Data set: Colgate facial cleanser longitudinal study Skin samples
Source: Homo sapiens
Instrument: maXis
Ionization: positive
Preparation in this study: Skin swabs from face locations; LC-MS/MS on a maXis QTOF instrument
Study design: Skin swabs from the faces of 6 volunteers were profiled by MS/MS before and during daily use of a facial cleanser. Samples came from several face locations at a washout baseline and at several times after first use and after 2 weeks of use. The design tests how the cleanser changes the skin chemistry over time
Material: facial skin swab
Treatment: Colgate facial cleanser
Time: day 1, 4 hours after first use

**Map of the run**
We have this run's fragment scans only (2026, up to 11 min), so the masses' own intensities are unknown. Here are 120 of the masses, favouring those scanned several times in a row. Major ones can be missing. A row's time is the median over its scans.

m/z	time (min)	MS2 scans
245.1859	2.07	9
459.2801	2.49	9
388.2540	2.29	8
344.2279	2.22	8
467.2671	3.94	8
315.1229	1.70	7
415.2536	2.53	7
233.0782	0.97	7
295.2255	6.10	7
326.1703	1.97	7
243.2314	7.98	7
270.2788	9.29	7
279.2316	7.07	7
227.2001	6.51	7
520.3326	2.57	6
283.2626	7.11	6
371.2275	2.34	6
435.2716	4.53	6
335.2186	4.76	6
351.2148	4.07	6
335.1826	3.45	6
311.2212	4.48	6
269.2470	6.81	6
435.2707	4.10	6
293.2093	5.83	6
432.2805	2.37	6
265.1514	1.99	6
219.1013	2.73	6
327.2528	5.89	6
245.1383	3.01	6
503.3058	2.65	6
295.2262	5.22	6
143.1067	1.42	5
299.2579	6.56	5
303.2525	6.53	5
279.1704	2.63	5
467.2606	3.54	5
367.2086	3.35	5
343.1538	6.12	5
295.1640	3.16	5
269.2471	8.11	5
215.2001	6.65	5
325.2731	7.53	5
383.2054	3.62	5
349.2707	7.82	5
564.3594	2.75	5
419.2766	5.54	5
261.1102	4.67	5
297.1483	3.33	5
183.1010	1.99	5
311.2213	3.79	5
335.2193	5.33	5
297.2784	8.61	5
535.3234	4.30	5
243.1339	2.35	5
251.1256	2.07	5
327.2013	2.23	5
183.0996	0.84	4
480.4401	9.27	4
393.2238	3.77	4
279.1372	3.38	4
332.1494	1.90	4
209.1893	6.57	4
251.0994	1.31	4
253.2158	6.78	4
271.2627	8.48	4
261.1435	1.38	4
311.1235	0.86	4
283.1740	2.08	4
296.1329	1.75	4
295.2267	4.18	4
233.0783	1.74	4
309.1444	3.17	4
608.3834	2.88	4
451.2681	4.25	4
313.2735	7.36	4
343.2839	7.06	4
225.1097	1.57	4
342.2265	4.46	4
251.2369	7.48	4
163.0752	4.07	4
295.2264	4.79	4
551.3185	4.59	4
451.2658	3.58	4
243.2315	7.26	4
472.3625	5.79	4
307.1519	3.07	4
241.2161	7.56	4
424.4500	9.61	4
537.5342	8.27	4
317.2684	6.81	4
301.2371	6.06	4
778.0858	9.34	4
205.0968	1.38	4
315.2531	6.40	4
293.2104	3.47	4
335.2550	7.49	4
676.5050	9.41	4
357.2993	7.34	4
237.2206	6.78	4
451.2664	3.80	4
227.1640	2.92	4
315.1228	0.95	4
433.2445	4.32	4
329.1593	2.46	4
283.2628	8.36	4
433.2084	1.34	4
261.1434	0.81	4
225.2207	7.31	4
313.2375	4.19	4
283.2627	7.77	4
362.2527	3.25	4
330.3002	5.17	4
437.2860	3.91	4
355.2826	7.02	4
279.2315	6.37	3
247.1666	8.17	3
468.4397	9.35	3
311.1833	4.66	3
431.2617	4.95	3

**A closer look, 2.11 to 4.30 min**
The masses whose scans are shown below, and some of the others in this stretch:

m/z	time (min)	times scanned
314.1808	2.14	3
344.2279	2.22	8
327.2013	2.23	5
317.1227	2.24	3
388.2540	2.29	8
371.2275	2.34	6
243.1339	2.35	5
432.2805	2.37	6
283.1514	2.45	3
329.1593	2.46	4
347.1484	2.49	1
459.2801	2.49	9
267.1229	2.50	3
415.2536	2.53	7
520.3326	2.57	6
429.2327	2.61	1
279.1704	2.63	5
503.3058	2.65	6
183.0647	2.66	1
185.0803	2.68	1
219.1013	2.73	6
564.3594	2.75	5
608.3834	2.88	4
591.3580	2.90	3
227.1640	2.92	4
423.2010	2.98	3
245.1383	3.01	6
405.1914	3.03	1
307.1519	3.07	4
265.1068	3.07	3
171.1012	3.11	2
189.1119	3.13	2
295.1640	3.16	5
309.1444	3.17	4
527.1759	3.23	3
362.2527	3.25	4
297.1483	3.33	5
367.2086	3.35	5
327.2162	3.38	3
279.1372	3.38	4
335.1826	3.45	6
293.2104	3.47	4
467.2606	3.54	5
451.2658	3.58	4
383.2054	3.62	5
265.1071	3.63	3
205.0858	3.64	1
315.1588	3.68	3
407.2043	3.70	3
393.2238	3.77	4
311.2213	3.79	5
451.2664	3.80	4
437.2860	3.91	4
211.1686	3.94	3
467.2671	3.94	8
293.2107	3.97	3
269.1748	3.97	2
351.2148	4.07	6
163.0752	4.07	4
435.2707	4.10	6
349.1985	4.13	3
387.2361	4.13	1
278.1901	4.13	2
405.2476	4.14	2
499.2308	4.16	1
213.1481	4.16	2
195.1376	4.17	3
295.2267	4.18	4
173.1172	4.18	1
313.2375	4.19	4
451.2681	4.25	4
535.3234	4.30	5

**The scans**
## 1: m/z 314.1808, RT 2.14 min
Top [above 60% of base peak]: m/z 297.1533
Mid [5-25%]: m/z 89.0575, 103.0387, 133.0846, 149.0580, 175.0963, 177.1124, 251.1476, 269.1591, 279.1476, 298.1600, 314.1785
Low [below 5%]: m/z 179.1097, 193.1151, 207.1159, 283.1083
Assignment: Ion C12H28NO8+, likely [M+NH4]+ of C12H24O8; structure open. Confidence 0.90.
Peak formulas, by exact mass: 314.1785: C12H28NO8+ (precursor) | 297.1533: C12H25O8+ | 269.1591: C11H25O7+ | 251.1476: C11H23O6+ | 177.1124: C8H17O4+ | 133.0846: C6H13O3+ | 103.0387: C4H7O3+

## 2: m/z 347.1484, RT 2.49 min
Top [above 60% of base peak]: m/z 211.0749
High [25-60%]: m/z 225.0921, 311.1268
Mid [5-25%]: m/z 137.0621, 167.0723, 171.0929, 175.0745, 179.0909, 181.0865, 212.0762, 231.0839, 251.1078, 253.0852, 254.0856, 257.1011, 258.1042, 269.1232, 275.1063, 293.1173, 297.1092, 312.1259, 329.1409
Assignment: Ion C19H23O6+, likely [M+H]+ of C19H22O6; structure open. Confidence 0.92.
Peak formulas, by exact mass: 311.1268: C19H19O4+ | 297.1092: C18H17O4+ | 293.1173: C19H17O3+ | 275.1063: C19H15O2+ | 257.1011: C12H17O6+ | 253.0852: C16H13O3+ | 251.1078: C17H15O2+ | 231.0839: C10H15O6+ | 225.0921: C15H13O2+ | 211.0749: C14H11O2+ | 181.0865: C10H13O3+ | 179.0909: C7H15O5+ | 175.0745: C11H11O2+
Candidates for C19H22O6 [M+H]+, with the chance of each: Oc1ccc2cc1-c1cc(ccc1O)CC(O)C(O)CC(O)C(O)C2, p=0.31 | Oc1ccc2cc1-c1cc(ccc1O)CC(O)C(O)C(O)CC(O)C2, p=0.08 | other, p=0.61

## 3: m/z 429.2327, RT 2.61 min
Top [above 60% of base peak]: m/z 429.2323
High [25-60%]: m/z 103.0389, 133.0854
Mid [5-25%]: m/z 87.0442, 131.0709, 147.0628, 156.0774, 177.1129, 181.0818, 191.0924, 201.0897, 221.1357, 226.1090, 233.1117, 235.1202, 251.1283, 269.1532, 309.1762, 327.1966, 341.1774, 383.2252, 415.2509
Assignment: Composition C18H37O11+; not identified further. Confidence 0.93.
Peak formulas, by exact mass: 429.2323: C18H37O11+ (precursor) | 383.2252: C17H35O9+ | 341.1774: C14H29O9+ | 201.0897: C13H13O2+ | 191.0924: C8H15O5+ | 177.1129: C8H17O4+ | 133.0854: C6H13O3+ | 131.0709: C6H11O3+ | 103.0389: C4H7O3+ | 87.0442: C4H7O2+

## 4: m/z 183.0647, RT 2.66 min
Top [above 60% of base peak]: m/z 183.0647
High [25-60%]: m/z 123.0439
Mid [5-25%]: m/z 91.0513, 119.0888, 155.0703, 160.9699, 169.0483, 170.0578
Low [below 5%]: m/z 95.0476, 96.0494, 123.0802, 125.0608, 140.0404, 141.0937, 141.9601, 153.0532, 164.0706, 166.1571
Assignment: Ion C9H11O4+, likely [M+H]+ of C9H10O4; structure open. Confidence 0.91.
Peak formulas, by exact mass: 183.0647: C9H11O4+ (precursor) | 169.0483: C8H9O4+ | 155.0703: C8H11O3+ | 153.0532: C8H9O3+ | 123.0439: C7H7O2+ | 95.0476: C6H7O+
Candidates for C9H10O4 [M+H]+, with the chance of each: Syringaldehyde, COc1cc(C=O)cc(OC)c1O, p=0.19 | 1,6-dioxaspiro[4.4]nona-2,8-dien-4-yl acetate, CC(=O)OC1C=COC12C=CCO2, p=0.04 | COC(=O)C12C=CC(C=CC1)OO2, p=0.04 | other, p=0.73

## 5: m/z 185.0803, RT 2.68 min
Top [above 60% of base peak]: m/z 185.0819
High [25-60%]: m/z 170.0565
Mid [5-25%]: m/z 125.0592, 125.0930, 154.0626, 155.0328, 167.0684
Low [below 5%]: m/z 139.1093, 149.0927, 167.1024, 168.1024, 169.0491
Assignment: Ion C9H13O4+, likely [M+H]+ of C9H12O4; structure open. Confidence 0.98.
Peak formulas, by exact mass: 185.0819: C9H13O4+ (precursor) | 169.0491: C8H9O4+ | 155.0328: C7H7O4+ | 125.0592: C7H9O2+
Candidates for C9H12O4 [M+H]+, with the chance of each: 2,3,4-trimethoxyphenol, COc1ccc(O)c(OC)c1OC, p=0.12 | ubiquinol-0, COc1c(O)cc(C)c(O)c1OC, p=0.11 | 3,4,5-Trimethoxyphenol, COc1cc(O)cc(OC)c1OC, p=0.05 | 2,3,5-trimethoxyphenol, COc1cc(O)c(OC)c(OC)c1, p=0.04 | other, p=0.68

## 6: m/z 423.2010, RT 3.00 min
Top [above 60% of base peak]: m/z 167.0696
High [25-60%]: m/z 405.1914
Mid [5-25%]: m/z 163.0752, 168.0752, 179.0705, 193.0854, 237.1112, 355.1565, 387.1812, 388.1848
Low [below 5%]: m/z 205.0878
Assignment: [M+H]+ of C22H30O8; best candidate, uncertain: 5,5'-Dimethoxysecoisolariciresinol, COc1cc(CC(CO)C(CO)Cc2cc(OC)c(O)c(OC)c2)cc(OC)c1O. Confidence 0.58. Class: Dibenzylbutane lignans.
Peak formulas, by exact mass: 405.1914: C22H29O7+ | 387.1812: C22H27O6+ | 237.1112: C13H17O4+ | 193.0854: C11H13O3+ | 179.0705: C10H11O3+ | 167.0696: C9H11O3+ | 163.0752: C10H11O2+
Candidates for C22H30O8 [M+H]+, with the chance of each: 5,5'-Dimethoxysecoisolariciresinol, COc1cc(CC(CO)C(CO)Cc2cc(OC)c(O)c(OC)c2)cc(OC)c1O, p=0.58 | other, p=0.42

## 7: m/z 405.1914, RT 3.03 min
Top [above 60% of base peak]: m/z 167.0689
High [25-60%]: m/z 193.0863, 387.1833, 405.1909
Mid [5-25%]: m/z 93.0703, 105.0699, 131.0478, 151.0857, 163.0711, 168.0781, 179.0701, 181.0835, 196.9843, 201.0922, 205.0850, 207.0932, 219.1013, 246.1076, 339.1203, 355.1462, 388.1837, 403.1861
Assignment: Elutes with scan 6, and the two masses fit one molecule, C22H30O8, as [M+H]+ there and [M+H-H2O]+ here. So this ion is probably C22H29O7+.
Peak formulas, by exact mass: 339.1203: C20H19O5+ | 219.1013: C13H15O3+ | 205.0850: C12H13O3+ | 193.0863: C11H13O3+ | 179.0701: C10H11O3+ | 167.0689: C9H11O3+ | 131.0478: C9H7O+ | 105.0699: C8H9+ | 93.0703: C7H9+
Candidates, with the chance of each: COc1cc(CCC(=O)CC(O)CCc2cc(OC)c(O)c(OC)c2)ccc1O as [M+H]+, p=0.07 | COc1cc(CC2COCC2Cc2cc(OC)c(O)c(OC)c2)cc(OC)c1O as [M+H]+ (in silico), p=0.05 | 5,5'-Dimethoxysecoisolariciresinol, COc1cc(CC(CO)C(CO)Cc2cc(OC)c(O)c(OC)c2)cc(OC)c1O as [M+H-H2O]+, p=0.04 | other, p=0.84

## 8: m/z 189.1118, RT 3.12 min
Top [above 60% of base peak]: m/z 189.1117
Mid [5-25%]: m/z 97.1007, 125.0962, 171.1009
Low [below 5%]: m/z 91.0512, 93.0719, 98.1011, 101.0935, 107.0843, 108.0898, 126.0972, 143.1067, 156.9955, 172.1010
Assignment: Azelaic acid, C9H16O4, [M+H]+, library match (level 2). SMILES C(=O)(O)CCCCCCCC(=O)O Shorthand FA 9:1;O2. Belongs to Lipids and lipid-like molecules > Fatty Acyls.
Peak formulas, by exact mass: 189.1117: C9H17O4+ (precursor) | 171.1009: C9H15O3+ | 143.1067: C8H15O2+ | 125.0962: C8H13O+ | 107.0843: C8H11+ | 97.1007: C7H13+

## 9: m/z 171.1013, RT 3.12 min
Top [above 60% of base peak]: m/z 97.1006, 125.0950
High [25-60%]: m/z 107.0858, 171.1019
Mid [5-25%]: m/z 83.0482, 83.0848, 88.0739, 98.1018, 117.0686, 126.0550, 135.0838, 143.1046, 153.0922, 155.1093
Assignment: Appears at about the same time as scan 8, and together they fit one molecule, C9H16O4, as [M+H]+ there and [M+H-H2O]+ here. So this ion is probably C9H15O3+.
Peak formulas, by exact mass: 171.1019: C9H15O3+ (precursor) | 125.0950: C8H13O+ | 117.0686: C9H9+ | 107.0858: C8H11+ | 97.1006: C7H13+ | 83.0848: C6H11+ | 83.0482: C5H7O+

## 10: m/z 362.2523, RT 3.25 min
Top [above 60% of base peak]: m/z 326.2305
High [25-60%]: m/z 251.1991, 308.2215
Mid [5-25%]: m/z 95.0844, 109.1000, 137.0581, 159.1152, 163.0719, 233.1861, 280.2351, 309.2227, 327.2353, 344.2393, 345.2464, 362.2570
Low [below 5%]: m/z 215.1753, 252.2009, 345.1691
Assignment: Ion C18H36NO6+, likely [M+H]+ of C18H35NO6; structure open. Confidence 0.96. Class: Carboxylic acids and derivatives.
Peak formulas, by exact mass: 362.2570: C18H36NO6+ (precursor) | 326.2305: C18H32NO4+ | 308.2215: C18H30NO3+ | 251.1991: C16H27O2+ | 159.1152: C12H15+ | 137.0581: C8H9O2+ | 109.1000: C8H13+ | 95.0844: C7H11+
Candidates for C18H35NO6 [M+H]+, with the chance of each: O=C(O)CNC(=O)CCCCCCCC(O)C(O)CCCCCCO (in silico), p=0.17 | other, p=0.83

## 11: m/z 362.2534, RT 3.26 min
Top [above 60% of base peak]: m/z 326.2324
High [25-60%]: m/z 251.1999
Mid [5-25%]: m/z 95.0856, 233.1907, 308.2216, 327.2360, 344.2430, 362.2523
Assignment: Ion C18H36NO6+, likely [M+H]+ of C18H35NO6; structure open. Confidence 0.96. Class: Carboxylic acids and derivatives.
Peak formulas, by exact mass: 362.2523: C18H36NO6+ (precursor) | 344.2430: C18H34NO5+ | 326.2324: C18H32NO4+ | 308.2216: C18H30NO3+ | 251.1999: C16H27O2+ | 233.1907: C16H25O+ | 95.0856: C7H11+
Candidates for C18H35NO6 [M+H]+, with the chance of each: O=C(O)CNC(=O)CCCCCCCC(O)C(O)CCCCCCO (in silico), p=0.19 | other, p=0.81

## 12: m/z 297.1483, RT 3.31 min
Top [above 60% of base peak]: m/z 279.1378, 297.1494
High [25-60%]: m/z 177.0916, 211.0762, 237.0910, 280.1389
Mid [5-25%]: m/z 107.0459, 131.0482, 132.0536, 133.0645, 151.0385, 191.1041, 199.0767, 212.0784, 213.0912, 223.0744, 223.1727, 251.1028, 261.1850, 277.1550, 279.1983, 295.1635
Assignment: Composition C19H21O3+; not identified further. Confidence 0.98.
Peak formulas, by exact mass: 297.1494: C19H21O3+ (precursor) | 279.1378: C19H19O2+ | 237.0910: C16H13O2+ | 223.0744: C15H11O2+ | 213.0912: C14H13O2+ | 211.0762: C14H11O2+ | 177.0916: C11H13O2+ | 151.0385: C8H7O3+ | 133.0645: C9H9O+ | 131.0482: C9H7O+

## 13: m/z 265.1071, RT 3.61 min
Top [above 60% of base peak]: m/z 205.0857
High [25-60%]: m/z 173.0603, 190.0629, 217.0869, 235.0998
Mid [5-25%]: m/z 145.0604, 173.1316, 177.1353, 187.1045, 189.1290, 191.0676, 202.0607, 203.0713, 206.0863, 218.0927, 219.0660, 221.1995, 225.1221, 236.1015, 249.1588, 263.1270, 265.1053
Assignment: Composition C14H17O5+; not identified further. Confidence 0.94.
Peak formulas, by exact mass: 265.1053: C14H17O5+ (precursor) | 219.0660: C12H11O4+ | 217.0869: C13H13O3+ | 205.0857: C12H13O3+ | 203.0713: C12H11O3+ | 173.0603: C11H9O2+

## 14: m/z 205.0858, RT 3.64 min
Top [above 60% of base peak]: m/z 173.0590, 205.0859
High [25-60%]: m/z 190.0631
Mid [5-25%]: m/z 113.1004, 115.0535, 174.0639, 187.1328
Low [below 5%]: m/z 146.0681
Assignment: Composition C12H13O3+; not identified further. Confidence 1.00.
Peak formulas, by exact mass: 205.0859: C12H13O3+ (precursor) | 173.0590: C11H9O2+ | 115.0535: C9H7+

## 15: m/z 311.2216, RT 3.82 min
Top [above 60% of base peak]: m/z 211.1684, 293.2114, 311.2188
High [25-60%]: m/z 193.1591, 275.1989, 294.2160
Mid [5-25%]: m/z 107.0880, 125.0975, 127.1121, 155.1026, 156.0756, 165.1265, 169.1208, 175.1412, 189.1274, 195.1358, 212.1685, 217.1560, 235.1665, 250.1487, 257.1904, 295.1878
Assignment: Composition C18H31O4+; not identified further. Confidence 0.93.
Peak formulas, by exact mass: 311.2188: C18H31O4+ (precursor) | 295.1878: C17H27O4+ | 293.2114: C18H29O3+ | 275.1989: C18H27O2+ | 257.1904: C18H25O+ | 211.1684: C13H23O2+ | 195.1358: C12H19O2+ | 193.1591: C13H21O+ | 169.1208: C10H17O2+ | 165.1265: C11H17O+ | 127.1121: C8H15O+

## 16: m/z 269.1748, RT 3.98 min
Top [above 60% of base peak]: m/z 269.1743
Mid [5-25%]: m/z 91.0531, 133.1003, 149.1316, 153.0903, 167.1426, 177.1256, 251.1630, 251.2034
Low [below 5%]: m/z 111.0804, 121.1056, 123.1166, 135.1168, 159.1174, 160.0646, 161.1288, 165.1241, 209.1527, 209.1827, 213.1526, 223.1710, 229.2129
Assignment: Composition C15H25O4+; not identified further. Confidence 0.99.
Peak formulas, by exact mass: 269.1743: C15H25O4+ (precursor) | 251.1630: C15H23O3+ | 209.1527: C13H21O2+ | 177.1256: C12H17O+ | 167.1426: C11H19O+ | 159.1174: C12H15+ | 153.0903: C9H13O2+ | 149.1316: C11H17+ | 135.1168: C10H15+ | 133.1003: C10H13+ | 123.1166: C9H15+ | 111.0804: C7H11O+ | 91.0531: C7H7+

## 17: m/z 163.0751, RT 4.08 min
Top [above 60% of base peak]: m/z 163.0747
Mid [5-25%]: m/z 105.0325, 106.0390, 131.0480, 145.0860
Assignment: Composition C10H11O2+; not identified further. May be an in-source fragment. Confidence 0.95.
Peak formulas, by exact mass: 163.0747: C10H11O2+ (precursor) | 131.0480: C9H7O+ | 105.0325: C7H5O+

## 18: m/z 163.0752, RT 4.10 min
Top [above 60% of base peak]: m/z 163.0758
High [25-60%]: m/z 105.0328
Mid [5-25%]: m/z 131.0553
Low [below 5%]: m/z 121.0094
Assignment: Composition C10H11O2+; not identified further. May be an in-source fragment. Confidence 1.00.
Peak formulas, by exact mass: 163.0758: C10H11O2+ (precursor) | 105.0328: C7H5O+

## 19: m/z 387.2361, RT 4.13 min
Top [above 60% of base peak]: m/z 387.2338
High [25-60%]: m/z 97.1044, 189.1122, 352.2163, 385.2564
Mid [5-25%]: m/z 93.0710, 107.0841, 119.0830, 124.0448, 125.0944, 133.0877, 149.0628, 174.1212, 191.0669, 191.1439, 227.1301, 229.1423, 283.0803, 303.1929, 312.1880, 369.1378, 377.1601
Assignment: Composition C20H35O7+; not identified further. Another ion of the same compound would help confirm this. Much of the strong signal is not assigned to this ion.

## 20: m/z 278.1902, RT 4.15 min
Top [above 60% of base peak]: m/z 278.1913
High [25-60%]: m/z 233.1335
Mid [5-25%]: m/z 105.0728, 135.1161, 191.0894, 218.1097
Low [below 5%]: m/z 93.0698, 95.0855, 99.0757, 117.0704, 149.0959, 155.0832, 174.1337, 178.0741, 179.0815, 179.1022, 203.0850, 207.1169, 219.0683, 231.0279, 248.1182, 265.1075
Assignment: Composition C20H24N+; not identified further. Confidence 1.00.
Peak formulas, by exact mass: 278.1913: C20H24N+ (precursor) | 233.1335: C18H17+ | 207.1169: C16H15+ | 135.1161: C10H15+ | 117.0704: C9H9+ | 95.0855: C7H11+ | 93.0698: C7H9+

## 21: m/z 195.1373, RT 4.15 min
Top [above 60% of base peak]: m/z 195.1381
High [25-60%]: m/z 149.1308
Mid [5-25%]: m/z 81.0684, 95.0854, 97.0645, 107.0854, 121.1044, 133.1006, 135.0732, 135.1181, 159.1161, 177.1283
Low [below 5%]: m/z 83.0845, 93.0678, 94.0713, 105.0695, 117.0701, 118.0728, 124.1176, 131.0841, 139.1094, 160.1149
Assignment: Composition C12H19O2+; not identified further. Confidence 1.00.
Peak formulas, by exact mass: 195.1381: C12H19O2+ (precursor) | 177.1283: C12H17O+ | 159.1161: C12H15+ | 149.1308: C11H17+ | 133.1006: C10H13+ | 131.0841: C10H11+ | 117.0701: C9H9+ | 107.0854: C8H11+ | 105.0695: C8H9+ | 97.0645: C6H9O+ | 95.0854: C7H11+ | 83.0845: C6H11+ | 81.0684: C6H9+

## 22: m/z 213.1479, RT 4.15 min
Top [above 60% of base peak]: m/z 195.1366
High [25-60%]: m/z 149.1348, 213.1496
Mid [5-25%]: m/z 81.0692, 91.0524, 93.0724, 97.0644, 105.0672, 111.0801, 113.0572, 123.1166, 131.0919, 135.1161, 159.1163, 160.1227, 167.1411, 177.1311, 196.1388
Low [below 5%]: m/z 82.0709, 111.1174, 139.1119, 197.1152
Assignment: Ion C12H21O3+, likely [M+H]+ of C12H20O3; structure open. A better scan would help confirm this. Confidence 0.73.
Peak formulas, by exact mass: 213.1496: C12H21O3+ (precursor) | 197.1152: C11H17O3+ | 195.1366: C12H19O2+ | 159.1163: C12H15+ | 139.1119: C9H15O+ | 135.1161: C10H15+ | 123.1166: C9H15+ | 111.1174: C8H15+ | 111.0801: C7H11O+ | 97.0644: C6H9O+ | 81.0692: C6H9+

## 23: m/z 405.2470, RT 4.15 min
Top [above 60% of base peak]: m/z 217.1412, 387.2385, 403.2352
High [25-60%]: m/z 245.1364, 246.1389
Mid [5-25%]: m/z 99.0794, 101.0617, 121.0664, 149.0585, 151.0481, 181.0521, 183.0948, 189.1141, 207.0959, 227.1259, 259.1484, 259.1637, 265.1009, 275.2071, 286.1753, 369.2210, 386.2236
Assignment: Ion formula probably C20H37O8+.
Peak formulas, by exact mass: 387.2385: C20H35O7+ | 245.1364: C12H21O5+ | 227.1259: C12H19O4+ | 217.1412: C11H21O4+ | 149.0585: C9H9O2+ | 99.0794: C6H11O+

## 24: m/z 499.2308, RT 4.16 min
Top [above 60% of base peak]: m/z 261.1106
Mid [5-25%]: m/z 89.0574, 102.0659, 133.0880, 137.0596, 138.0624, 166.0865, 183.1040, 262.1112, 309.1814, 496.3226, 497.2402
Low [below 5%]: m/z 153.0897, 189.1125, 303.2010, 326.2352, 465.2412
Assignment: Ion formula probably C26H36NaO8+. A better scan would help confirm this. Confidence 0.75.
Peak formulas, by exact mass: 309.1814: C19H26NaO2+ | 189.1125: C9H17O4+ | 153.0897: C9H13O2+ | 137.0596: C8H9O2+

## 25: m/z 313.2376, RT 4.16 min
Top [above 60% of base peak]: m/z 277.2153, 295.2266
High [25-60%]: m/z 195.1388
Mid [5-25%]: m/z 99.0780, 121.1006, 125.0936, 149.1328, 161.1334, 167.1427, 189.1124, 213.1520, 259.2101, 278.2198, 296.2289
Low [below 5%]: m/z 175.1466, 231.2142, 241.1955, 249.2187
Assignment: Composition C18H33O4+; not identified further. Confidence 1.00.
Peak formulas, by exact mass: 295.2266: C18H31O3+ | 277.2153: C18H29O2+ | 249.2187: C17H29O+ | 241.1955: C18H25+ | 195.1388: C12H19O2+ | 189.1124: C9H17O4+ | 167.1427: C11H19O+ | 149.1328: C11H17+ | 121.1006: C9H13+

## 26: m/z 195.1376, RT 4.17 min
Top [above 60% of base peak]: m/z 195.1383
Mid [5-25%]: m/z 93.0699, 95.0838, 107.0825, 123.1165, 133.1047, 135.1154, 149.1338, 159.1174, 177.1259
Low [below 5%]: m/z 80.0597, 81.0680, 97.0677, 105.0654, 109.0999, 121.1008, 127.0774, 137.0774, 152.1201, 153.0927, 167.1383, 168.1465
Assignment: Elutes with scan 22, and the two masses fit one molecule, C12H20O3, as [M+H]+ there and [M+H-H2O]+ here. The ion is then C12H19O2+.

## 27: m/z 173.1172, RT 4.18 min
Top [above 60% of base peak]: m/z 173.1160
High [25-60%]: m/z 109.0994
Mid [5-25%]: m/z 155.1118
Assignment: Composition C9H17O3+; not identified further. A better scan would help confirm this.

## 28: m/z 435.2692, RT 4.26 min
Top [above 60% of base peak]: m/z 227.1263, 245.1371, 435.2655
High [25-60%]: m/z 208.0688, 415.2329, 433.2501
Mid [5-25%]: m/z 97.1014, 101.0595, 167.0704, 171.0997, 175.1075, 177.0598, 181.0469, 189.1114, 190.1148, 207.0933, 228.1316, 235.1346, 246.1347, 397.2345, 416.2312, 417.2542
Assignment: By mass alone: 97.1014 C7H13+. No formula scored well. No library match.

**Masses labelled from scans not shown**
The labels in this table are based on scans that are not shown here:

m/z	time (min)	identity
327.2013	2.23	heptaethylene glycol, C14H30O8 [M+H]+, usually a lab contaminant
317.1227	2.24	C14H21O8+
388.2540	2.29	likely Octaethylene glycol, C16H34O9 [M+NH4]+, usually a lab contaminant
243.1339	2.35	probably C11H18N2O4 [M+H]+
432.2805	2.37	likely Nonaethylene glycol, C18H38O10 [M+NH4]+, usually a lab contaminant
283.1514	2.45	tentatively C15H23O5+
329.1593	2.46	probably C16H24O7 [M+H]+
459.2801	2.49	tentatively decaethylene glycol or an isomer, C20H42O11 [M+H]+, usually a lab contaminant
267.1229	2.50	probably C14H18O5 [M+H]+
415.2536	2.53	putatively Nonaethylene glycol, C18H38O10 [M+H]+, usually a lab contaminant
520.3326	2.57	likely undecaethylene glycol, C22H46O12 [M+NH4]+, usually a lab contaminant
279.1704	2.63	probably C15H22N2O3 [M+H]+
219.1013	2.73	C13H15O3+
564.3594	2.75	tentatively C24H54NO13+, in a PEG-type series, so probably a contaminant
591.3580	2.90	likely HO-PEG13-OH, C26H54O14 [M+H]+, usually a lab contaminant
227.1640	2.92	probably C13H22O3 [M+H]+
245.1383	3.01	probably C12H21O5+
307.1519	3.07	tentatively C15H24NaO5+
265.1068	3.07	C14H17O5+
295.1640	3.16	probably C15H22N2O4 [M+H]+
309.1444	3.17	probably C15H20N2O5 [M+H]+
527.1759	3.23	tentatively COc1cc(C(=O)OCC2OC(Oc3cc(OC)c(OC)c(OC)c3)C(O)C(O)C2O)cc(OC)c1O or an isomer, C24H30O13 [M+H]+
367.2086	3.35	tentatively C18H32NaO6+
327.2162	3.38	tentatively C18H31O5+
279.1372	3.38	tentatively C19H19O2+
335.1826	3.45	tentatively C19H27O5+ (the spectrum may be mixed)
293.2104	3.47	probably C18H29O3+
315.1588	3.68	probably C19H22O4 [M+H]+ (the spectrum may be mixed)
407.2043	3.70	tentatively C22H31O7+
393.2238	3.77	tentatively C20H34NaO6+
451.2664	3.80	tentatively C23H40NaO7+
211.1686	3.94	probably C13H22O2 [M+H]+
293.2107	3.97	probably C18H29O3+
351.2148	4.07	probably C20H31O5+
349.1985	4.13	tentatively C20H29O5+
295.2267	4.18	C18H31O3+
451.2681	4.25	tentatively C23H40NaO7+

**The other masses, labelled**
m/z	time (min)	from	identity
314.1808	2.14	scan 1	probably C12H24O8 [M+NH4]+
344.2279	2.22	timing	probably [M+NH4]+ of the molecule that gives 327.2013 (heptaethylene glycol), usually a lab contaminant
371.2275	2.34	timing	probably [M+H]+ of the molecule that gives 388.2540 (likely Octaethylene glycol), usually a lab contaminant
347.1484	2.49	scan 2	probably C19H22O6 [M+H]+
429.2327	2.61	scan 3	C18H37O11+
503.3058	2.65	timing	probably [M+H]+ of the molecule that gives 520.3326 (likely undecaethylene glycol), usually a lab contaminant
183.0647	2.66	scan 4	probably C9H10O4 [M+H]+
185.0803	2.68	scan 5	probably C9H12O4 [M+H]+
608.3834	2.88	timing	probably [M+NH4]+ of the molecule that gives 591.3580 (likely HO-PEG13-OH), usually a lab contaminant
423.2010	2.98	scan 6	tentatively 5,5'-Dimethoxysecoisolariciresinol, C22H30O8 [M+H]+
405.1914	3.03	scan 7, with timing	probably [M+H-H2O]+ of the molecule that gives 423.2010 (tentatively 5,5'-Dimethoxysecoisolariciresinol)
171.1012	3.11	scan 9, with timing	probably [M+H-H2O]+ of the molecule that gives 189.1119 (putatively Azelaic acid)
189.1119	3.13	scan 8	putatively Azelaic acid, C9H16O4 [M+H]+
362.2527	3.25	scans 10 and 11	probably C18H35NO6 [M+H]+
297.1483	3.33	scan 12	C19H21O3+
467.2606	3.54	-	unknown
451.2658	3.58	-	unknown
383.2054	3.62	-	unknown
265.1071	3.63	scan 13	C14H17O5+
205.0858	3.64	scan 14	C12H13O3+
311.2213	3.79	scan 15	C18H31O4+
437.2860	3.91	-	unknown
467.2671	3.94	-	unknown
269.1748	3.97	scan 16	C15H25O4+
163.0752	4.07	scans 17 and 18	C10H11O2+
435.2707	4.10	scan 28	unknown
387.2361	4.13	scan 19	probably C20H35O7+ (the spectrum may be mixed)
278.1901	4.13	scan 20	C20H24N+
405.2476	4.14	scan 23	tentatively C20H37O8+
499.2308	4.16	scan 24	tentatively C26H36NaO8+
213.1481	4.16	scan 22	probably C12H20O3 [M+H]+
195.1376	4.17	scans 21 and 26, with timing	probably [M+H-H2O]+ of the molecule that gives 213.1481 (C12H20O3)
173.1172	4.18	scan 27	probably C9H17O3+
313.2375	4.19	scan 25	C18H33O4+
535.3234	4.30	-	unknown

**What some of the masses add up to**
- At 2.23 min, 2 masses probably come from one molecule, heptaethylene glycol (C14H30O8), usually a lab contaminant: 327.2013 [M+H]+ and 344.2279 [M+NH4]+.
- At 2.29 min, 2 masses probably come from one molecule, likely Octaethylene glycol (C16H34O9), usually a lab contaminant: 388.2540 [M+NH4]+ and 371.2275 [M+H]+.
- At 2.57 min, 2 masses probably come from one molecule, likely undecaethylene glycol (C22H46O12), usually a lab contaminant: 520.3326 [M+NH4]+ and 503.3058 [M+H]+.
- At 2.90 min, 2 masses probably come from one molecule, likely HO-PEG13-OH (C26H54O14), usually a lab contaminant: 591.3580 [M+H]+ and 608.3834 [M+NH4]+.
- At 2.98 min, 2 masses probably come from one molecule, tentatively 5,5'-Dimethoxysecoisolariciresinol (C22H30O8): 423.2010 [M+H]+ and 405.1914 [M+H-H2O]+.
- At 3.13 min, 2 masses probably come from one molecule, putatively Azelaic acid (C9H16O4): 189.1119 [M+H]+ and 171.1012 [M+H-H2O]+.
- At 4.16 min, 2 masses probably come from one molecule, C12H20O3: 213.1481 [M+H]+ and 195.1376 [M+H-H2O]+.